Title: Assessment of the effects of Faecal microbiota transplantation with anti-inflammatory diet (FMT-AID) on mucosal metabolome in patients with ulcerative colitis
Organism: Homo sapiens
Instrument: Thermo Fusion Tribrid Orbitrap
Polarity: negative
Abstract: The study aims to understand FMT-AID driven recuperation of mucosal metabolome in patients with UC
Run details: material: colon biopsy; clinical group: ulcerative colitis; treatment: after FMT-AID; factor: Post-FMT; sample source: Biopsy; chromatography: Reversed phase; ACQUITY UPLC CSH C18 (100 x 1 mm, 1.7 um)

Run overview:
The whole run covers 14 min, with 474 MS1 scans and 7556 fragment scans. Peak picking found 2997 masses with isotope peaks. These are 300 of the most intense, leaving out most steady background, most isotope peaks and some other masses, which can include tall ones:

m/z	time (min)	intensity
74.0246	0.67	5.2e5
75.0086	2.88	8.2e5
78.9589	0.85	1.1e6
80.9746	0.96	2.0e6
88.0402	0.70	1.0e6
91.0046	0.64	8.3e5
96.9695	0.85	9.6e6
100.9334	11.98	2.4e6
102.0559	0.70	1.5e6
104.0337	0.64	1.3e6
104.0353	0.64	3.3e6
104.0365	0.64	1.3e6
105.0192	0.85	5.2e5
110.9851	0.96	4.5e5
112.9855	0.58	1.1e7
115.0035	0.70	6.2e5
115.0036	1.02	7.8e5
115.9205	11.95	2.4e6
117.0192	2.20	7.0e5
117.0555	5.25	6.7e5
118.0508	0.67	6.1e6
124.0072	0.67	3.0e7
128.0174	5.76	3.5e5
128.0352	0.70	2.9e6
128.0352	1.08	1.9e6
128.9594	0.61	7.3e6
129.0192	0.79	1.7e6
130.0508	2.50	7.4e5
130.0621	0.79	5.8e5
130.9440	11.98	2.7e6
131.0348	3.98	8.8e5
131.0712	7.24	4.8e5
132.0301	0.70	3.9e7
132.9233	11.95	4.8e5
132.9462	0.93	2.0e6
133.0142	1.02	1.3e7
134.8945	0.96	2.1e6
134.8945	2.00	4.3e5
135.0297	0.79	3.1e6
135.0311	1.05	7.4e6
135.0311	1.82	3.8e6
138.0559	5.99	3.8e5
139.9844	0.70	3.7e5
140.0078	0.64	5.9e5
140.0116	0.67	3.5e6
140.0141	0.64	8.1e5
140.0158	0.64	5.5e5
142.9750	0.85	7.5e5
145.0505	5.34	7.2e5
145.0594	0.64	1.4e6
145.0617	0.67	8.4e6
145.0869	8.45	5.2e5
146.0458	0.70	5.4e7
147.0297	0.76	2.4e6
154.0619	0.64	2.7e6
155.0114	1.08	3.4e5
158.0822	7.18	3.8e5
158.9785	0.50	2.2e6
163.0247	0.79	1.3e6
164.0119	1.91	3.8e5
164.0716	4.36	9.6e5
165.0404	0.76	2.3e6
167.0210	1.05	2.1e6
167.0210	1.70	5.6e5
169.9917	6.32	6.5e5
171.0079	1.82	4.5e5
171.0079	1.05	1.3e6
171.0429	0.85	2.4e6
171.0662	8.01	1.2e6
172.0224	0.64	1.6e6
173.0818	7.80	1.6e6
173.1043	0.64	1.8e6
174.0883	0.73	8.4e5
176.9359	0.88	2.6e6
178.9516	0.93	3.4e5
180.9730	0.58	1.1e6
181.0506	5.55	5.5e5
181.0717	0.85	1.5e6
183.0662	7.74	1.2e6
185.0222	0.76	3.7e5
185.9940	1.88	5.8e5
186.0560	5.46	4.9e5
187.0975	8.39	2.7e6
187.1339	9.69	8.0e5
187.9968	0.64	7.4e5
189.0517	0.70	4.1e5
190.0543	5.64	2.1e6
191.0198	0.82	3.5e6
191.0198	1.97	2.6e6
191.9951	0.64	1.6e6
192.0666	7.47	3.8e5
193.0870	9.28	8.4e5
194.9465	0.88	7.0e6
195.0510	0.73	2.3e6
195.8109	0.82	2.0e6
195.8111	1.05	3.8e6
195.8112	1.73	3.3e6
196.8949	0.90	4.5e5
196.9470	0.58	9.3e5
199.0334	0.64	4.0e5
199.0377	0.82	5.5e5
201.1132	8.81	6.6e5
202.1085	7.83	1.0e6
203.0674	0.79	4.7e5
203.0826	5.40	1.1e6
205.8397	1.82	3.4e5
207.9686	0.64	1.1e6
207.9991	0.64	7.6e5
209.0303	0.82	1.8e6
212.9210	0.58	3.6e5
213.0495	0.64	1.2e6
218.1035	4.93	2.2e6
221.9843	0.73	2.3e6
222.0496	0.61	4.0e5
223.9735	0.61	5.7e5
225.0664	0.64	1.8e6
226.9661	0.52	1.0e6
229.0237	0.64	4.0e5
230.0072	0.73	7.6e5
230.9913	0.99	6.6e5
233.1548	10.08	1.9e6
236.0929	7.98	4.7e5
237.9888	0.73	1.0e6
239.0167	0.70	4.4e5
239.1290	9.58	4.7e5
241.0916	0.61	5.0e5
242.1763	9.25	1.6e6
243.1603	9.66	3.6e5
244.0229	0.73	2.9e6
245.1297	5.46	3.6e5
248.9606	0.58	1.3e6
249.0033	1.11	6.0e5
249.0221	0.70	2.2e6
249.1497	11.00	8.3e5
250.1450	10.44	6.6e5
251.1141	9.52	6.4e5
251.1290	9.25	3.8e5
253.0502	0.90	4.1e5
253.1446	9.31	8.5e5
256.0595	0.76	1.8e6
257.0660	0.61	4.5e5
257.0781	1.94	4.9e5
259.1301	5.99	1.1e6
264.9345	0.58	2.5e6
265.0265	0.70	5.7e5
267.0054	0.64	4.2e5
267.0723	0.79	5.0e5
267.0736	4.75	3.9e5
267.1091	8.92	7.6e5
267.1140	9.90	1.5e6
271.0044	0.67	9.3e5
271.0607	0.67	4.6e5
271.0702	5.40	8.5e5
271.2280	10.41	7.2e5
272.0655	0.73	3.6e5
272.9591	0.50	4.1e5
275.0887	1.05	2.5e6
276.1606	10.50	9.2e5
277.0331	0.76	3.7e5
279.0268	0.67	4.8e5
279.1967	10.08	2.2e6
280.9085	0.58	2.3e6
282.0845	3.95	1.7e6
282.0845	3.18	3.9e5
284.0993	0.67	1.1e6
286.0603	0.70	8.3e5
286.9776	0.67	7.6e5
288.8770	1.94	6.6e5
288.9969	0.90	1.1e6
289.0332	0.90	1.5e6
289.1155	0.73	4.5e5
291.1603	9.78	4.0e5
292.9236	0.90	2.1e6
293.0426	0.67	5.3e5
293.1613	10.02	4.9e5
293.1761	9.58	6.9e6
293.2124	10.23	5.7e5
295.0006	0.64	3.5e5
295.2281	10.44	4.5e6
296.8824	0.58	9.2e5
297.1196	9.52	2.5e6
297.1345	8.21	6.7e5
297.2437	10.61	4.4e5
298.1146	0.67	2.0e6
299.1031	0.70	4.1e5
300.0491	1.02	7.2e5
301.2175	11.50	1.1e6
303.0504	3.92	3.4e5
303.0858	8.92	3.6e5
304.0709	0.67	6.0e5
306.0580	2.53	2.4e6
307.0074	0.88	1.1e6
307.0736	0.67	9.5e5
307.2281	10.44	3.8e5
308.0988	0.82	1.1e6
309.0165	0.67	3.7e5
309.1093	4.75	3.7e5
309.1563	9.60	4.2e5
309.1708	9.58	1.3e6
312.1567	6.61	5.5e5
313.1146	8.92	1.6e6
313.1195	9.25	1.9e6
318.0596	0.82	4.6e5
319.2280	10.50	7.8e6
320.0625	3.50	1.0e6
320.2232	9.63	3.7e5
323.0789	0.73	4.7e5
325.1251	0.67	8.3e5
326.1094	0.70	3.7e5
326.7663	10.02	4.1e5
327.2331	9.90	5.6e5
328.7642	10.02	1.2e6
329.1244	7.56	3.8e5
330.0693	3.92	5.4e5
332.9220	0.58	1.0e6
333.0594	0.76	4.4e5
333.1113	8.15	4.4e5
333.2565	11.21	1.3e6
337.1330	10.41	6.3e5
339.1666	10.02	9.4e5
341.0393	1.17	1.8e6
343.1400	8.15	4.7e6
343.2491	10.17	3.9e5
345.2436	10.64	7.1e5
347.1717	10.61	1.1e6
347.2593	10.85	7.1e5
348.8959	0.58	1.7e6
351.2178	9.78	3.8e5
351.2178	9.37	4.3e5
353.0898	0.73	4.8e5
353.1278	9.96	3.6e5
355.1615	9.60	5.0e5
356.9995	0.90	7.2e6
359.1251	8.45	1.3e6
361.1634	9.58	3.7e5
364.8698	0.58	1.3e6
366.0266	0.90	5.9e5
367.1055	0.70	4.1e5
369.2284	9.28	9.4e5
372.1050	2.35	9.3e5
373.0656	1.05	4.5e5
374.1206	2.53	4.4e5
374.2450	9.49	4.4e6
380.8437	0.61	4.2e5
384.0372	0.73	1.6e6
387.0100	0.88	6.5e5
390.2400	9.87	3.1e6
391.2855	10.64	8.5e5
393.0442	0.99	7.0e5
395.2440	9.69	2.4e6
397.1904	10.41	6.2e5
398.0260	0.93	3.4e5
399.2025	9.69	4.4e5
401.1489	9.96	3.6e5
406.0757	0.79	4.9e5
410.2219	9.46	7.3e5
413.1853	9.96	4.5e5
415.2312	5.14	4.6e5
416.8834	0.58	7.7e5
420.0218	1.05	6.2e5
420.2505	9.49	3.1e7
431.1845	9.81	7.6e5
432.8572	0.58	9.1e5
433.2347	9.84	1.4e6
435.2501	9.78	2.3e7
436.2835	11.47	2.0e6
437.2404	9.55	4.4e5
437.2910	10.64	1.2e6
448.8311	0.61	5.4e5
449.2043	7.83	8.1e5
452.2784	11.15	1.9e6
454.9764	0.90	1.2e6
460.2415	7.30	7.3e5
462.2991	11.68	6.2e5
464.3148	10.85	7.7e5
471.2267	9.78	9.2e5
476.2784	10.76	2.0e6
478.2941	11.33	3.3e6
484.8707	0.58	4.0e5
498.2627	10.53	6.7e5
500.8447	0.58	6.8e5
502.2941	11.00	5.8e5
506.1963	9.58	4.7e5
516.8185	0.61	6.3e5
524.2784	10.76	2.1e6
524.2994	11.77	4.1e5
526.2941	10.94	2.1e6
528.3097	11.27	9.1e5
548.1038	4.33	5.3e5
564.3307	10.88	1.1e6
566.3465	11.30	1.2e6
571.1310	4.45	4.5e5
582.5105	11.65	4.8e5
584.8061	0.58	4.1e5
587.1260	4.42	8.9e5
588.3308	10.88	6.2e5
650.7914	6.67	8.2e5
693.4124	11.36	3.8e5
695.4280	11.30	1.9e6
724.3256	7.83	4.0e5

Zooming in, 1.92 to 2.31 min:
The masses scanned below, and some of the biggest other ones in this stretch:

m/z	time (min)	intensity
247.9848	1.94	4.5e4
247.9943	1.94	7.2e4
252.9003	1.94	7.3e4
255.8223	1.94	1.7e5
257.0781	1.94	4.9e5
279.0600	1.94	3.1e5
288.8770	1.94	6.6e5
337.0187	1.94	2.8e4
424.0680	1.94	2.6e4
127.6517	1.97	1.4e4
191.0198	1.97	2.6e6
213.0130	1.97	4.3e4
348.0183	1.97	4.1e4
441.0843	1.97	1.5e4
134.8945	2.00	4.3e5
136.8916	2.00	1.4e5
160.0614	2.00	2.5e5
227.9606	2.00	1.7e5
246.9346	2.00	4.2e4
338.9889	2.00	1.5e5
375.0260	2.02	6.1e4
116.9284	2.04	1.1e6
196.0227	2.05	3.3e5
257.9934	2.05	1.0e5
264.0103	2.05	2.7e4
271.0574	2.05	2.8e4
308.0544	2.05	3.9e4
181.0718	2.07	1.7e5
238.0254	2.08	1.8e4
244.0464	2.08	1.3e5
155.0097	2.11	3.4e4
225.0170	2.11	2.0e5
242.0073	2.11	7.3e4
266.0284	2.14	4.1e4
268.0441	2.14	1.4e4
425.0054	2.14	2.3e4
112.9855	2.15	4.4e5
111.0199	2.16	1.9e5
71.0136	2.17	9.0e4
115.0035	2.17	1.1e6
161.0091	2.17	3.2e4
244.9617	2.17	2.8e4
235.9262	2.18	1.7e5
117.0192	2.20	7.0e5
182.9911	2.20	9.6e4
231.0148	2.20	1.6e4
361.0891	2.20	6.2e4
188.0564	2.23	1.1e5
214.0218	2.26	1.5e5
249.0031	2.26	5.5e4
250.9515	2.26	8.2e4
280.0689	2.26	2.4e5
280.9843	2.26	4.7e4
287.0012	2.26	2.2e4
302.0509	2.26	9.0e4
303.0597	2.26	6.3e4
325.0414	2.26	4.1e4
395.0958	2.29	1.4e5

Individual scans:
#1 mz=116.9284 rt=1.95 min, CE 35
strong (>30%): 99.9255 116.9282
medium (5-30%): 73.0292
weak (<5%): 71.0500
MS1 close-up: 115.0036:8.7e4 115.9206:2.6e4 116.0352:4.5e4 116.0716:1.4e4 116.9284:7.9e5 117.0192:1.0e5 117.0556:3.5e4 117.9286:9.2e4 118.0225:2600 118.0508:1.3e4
Likely inorganic or metal-containing ion. A better scan would help confirm this. (p = 0.78)

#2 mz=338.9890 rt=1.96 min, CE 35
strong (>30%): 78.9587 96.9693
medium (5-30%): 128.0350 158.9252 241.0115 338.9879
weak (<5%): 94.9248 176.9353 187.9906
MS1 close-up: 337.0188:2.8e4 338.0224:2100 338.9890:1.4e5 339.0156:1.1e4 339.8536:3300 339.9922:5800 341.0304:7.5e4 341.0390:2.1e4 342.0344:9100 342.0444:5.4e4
Ion C6H13O12P2-, likely [M-H]- of C6H14O12P2; structure open. (p = 0.98) Class: Organooxygen compounds.

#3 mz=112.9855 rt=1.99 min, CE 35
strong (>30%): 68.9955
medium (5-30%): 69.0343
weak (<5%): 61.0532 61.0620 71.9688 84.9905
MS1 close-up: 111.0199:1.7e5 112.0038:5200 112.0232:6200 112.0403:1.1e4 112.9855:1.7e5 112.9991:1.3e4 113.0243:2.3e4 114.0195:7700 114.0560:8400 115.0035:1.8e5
Precursor loses CO2 to 68.9955. [M-H]- of C2HF3O2, probably Trifluoroacetic acid, O=C(O)C(F)(F)F. (p = 0.81). Class: Carboxylic acids and derivatives.
Structure candidates for C2HF3O2 [M-H]-, most likely first: Trifluoroacetic acid, O=C(O)C(F)(F)F, p=81%; something else, p=19%

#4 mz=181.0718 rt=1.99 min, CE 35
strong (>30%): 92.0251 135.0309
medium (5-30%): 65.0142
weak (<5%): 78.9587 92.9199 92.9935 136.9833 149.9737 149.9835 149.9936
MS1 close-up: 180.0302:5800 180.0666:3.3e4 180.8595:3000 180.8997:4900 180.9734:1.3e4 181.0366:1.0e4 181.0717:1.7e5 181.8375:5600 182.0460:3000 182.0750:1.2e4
Tentative composition C6H13O6-. A better scan would help confirm this.

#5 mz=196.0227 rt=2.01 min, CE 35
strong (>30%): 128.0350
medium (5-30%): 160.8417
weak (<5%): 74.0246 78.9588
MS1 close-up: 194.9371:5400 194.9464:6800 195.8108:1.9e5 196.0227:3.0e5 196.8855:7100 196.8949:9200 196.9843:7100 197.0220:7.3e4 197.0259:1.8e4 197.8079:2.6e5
[M-H+HCOONa]- of C5H7NO3, probably Pyroglutamic acid, O=C1CCC(C(=O)O)N1. (p = 0.83) Class: Carboxylic acids and derivatives. This ion alone may not settle the call.

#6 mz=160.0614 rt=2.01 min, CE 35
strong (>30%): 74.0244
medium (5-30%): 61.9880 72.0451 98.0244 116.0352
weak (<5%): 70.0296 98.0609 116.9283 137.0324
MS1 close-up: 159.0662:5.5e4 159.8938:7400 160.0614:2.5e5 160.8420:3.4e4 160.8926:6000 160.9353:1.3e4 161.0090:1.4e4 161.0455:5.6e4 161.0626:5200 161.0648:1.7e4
Ion C6H10NO4-, likely [M-H]- of C6H11NO4; structure open. (p = 1.00). Class: Carboxylic acids and derivatives.
Structure candidates for C6H11NO4 [M-H]-, most likely first: N-acetyl-threonine, CC(=O)NC(C(=O)O)C(C)O, p=26%; 3-hydroxybutyroyl glycine, CC(O)CC(=O)NCC(=O)O, p=5%; something else, p=69%

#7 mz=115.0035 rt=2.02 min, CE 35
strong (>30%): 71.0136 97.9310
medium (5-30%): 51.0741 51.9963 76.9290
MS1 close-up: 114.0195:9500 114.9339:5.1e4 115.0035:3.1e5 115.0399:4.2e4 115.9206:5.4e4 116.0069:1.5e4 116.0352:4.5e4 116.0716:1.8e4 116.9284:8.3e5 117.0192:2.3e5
The ion is C4H3O4-. Possibly formed in the source. (p = 0.92)

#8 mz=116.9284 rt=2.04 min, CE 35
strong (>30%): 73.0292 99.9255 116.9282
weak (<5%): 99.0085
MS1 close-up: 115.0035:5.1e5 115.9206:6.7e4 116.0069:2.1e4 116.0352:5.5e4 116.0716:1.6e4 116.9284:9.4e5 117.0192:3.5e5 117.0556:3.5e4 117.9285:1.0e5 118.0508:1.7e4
Likely inorganic or metal-containing ion. A better scan would help confirm this. (p = 0.78)

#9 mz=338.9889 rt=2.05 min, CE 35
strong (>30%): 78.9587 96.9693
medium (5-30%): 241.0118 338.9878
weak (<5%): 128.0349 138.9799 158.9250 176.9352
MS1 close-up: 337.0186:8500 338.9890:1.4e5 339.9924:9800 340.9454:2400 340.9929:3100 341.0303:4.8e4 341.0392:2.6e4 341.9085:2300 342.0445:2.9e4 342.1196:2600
Ion C6H13O12P2-, likely [M-H]- of C6H14O12P2; structure open. (p = 0.99) Class: Organooxygen compounds.

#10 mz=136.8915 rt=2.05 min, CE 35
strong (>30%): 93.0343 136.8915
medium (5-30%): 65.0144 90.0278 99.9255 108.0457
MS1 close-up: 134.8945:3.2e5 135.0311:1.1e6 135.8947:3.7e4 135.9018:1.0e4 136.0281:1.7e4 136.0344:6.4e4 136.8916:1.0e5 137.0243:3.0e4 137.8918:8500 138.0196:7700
Unknown.

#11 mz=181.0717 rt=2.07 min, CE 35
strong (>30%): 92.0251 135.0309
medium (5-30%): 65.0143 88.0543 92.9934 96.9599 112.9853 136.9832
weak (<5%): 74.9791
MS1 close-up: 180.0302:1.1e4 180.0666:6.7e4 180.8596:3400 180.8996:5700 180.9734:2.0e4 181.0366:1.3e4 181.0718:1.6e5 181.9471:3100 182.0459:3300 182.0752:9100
Tentative composition C6H13O6-. A better scan would help confirm this.

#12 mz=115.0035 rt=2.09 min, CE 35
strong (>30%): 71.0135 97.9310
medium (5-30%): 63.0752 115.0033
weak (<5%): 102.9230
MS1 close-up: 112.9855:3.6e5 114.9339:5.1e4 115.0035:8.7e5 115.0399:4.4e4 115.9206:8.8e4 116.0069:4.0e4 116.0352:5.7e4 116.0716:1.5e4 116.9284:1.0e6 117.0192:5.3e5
The ion is C4H3O4-. Possibly formed in the source. (p = 0.92)

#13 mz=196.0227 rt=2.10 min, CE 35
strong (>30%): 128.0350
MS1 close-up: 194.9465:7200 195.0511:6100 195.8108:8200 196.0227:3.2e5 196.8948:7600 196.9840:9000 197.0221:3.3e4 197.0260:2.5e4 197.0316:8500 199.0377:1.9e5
The ion is C6H7NNaO5-. (p = 0.97) Class: Carboxylic acids and derivatives. This ion alone may not settle the call.

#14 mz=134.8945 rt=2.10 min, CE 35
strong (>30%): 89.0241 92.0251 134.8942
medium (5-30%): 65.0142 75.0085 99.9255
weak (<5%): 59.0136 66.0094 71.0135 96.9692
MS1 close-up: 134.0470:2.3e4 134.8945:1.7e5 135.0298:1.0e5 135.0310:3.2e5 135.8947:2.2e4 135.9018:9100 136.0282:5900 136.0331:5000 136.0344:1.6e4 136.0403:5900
Not annotated. The spectrum may be mixed.

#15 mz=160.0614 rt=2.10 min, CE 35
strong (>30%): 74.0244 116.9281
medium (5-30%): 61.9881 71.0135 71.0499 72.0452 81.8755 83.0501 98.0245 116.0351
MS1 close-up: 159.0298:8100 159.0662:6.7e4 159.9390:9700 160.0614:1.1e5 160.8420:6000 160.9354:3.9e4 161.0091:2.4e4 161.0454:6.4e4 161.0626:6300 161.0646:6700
The ion is C6H10NO4-. (p = 1.00) Class: Carboxylic acids and derivatives.

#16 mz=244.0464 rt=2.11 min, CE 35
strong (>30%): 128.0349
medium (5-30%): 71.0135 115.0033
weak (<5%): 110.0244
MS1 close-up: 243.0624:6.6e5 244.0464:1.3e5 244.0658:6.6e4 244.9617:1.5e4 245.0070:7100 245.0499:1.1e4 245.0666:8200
Ion C9H10NO7-, likely [M-H]- of C9H11NO7; structure open. (p = 0.99). Class: Carboxylic acids and derivatives.
Structure candidates for C9H11NO7 [M-H]-, most likely first: 2-[(2R)-2-carboxy-5-oxopyrrolidin-1-yl]butanedioic acid, O=C(O)CC(C(=O)O)N1C(=O)CCC1C(=O)O, p=29%; 2-[[(Z)-3-carboxyprop-2-enoyl]amino]pentanedioic acid, O=C(O)C=CC(=O)NC(CCC(=O)O)C(=O)O, p=8%; O=C(O)CC(OC(=O)C1CCC(=O)N1)C(=O)O (in silico), p=6%; something else, p=57%

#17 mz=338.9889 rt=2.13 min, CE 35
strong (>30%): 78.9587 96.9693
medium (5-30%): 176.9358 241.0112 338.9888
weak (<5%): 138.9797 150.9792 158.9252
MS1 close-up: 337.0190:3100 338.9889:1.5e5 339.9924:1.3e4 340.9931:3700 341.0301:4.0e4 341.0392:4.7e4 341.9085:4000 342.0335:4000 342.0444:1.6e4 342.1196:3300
Ion C6H13O12P2-, likely [M-H]- of C6H14O12P2; structure open. (p = 0.99) Class: Organooxygen compounds.

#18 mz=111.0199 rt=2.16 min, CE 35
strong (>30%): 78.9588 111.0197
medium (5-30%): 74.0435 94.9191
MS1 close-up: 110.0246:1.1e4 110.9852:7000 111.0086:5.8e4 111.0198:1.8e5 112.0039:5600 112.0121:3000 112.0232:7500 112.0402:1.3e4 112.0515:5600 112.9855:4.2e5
Tentative composition C4H3N2O2-. A better scan would help confirm this.

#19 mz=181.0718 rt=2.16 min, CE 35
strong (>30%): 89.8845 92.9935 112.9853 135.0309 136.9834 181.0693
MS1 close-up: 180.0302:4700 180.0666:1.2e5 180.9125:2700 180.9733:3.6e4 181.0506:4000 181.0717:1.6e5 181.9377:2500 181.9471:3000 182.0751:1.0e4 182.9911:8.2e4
Tentative composition C6H13O6-. A better scan would help confirm this. Some main peaks are unassigned, so the spectrum may be mixed.

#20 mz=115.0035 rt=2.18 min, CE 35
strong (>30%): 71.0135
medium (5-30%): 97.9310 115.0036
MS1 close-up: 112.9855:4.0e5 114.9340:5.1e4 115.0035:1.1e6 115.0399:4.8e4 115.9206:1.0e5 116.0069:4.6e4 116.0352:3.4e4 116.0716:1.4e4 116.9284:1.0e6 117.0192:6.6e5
The ion is C4H3O4-. Possibly formed in the source. (p = 1.00)

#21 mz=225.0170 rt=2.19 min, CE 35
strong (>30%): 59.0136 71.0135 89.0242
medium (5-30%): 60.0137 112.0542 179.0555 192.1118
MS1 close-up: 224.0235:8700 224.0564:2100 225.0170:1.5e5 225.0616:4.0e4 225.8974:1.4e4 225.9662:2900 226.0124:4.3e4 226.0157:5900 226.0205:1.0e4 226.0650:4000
Tentative composition C6H10O7P-. A better scan would help confirm this. (p = 0.73)

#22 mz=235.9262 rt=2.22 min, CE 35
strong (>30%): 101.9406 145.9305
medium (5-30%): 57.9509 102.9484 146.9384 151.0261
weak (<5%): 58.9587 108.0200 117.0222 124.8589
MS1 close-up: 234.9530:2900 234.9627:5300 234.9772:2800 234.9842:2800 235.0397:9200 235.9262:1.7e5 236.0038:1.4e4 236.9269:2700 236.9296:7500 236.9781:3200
Likely inorganic or metal-containing ion. (p = 0.80)

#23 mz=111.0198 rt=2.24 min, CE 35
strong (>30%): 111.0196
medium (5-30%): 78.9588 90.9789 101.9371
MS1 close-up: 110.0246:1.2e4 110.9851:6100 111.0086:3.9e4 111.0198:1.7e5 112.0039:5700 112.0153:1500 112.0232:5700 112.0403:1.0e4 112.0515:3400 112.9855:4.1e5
Tentative composition C4H3N2O2-. A better scan would help confirm this.

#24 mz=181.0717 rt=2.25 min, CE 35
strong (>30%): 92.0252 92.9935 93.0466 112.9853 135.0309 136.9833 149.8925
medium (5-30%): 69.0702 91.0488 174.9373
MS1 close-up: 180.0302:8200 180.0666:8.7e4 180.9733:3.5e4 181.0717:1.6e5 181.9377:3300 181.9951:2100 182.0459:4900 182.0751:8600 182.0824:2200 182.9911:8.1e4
Tentative composition C6H13O6-. A better scan would help confirm this. Some main peaks are unassigned, so the spectrum may be mixed.

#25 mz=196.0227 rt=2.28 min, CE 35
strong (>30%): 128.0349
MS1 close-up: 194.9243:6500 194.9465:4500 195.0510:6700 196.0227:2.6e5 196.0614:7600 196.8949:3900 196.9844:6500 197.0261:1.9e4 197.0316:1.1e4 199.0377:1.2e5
[M-H+HCOONa]- of C5H7NO3, probably Pyroglutamic acid, O=C1CCC(C(=O)O)N1. This ion alone may not settle the call. (p = 0.72)

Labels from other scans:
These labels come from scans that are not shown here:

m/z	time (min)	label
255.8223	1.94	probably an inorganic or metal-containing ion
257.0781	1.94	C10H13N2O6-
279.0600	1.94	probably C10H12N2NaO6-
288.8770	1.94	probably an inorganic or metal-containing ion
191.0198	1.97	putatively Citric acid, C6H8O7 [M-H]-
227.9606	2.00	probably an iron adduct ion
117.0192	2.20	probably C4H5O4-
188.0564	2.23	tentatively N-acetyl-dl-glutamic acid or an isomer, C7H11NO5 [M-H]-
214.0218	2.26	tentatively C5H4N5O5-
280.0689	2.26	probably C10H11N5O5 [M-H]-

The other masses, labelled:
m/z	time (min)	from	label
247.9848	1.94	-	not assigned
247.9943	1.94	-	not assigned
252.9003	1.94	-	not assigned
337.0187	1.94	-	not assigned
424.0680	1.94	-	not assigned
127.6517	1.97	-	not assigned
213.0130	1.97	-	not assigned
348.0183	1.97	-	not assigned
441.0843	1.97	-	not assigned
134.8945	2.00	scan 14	not assigned
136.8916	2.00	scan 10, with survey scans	probably an isotope peak of 134.8945
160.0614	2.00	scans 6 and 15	probably C6H11NO4 [M-H]-
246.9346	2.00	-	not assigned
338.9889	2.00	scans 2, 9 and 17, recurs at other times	probably C6H14O12P2 [M-H]- (perhaps background, or a peak's tail)
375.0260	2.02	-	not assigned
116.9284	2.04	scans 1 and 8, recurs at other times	probably an inorganic or metal-containing ion (perhaps background, or a peak's tail)
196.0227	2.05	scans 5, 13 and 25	likely Pyroglutamic acid, C5H7NO3 [M-H+HCOONa]-
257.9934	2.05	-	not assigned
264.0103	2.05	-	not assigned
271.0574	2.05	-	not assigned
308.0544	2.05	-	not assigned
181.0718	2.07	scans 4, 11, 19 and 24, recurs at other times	tentatively C6H13O6- (perhaps background, or a peak's tail)
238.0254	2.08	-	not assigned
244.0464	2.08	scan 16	probably C9H11NO7 [M-H]-
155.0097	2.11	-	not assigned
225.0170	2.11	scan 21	tentatively C6H10O7P-
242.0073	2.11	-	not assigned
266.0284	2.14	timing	probably [M+Na-2H]- of the molecule that gives 244.0464 (C9H11NO7)
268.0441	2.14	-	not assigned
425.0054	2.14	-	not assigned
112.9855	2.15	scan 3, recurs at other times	likely Trifluoroacetic acid, C2HF3O2 [M-H]-, usually a lab contaminant (perhaps background, or a peak's tail)
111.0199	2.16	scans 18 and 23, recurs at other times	tentatively C4H3N2O2- (perhaps background, or a peak's tail)
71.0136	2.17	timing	probably an in-source fragment of the molecule that gives 115.0035 (C4H4O4)
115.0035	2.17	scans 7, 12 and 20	C4H3O4-, which with 161.0091, 182.9911, 231.0148 and 71.0136 fits [M-H]- of C4H4O4
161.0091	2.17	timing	probably [M+HCOO]- of the molecule that gives 115.0035 (C4H4O4)
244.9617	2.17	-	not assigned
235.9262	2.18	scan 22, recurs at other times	probably an inorganic or metal-containing ion (perhaps background, or a peak's tail)
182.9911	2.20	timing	probably [M-H+HCOONa]- of the molecule that gives 115.0035 (C4H4O4)
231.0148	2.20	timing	probably [2M-H]- of the molecule that gives 115.0035 (C4H4O4)
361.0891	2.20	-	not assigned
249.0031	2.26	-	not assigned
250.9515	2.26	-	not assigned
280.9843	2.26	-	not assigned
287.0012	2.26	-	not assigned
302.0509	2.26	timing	probably [M+Na-2H]- of the molecule that gives 280.0689 (C10H11N5O5)
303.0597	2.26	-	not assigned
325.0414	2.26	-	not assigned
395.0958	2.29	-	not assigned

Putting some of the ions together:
- At 2.08 min, 2 masses probably come from one molecule, C9H11NO7: 244.0464 [M-H]- and 266.0284 [M+Na-2H]-.
- At 2.17 min, 5 masses probably come from one molecule, C4H4O4: 115.0035 [M-H]-, 161.0091 [M+HCOO]-, 182.9911 [M-H+HCOONa]-, 231.0148 [2M-H]- and 71.0136 fragment.
- At 2.26 min, 2 masses probably come from one molecule, C10H11N5O5: 280.0689 [M-H]- and 302.0509 [M+Na-2H]-.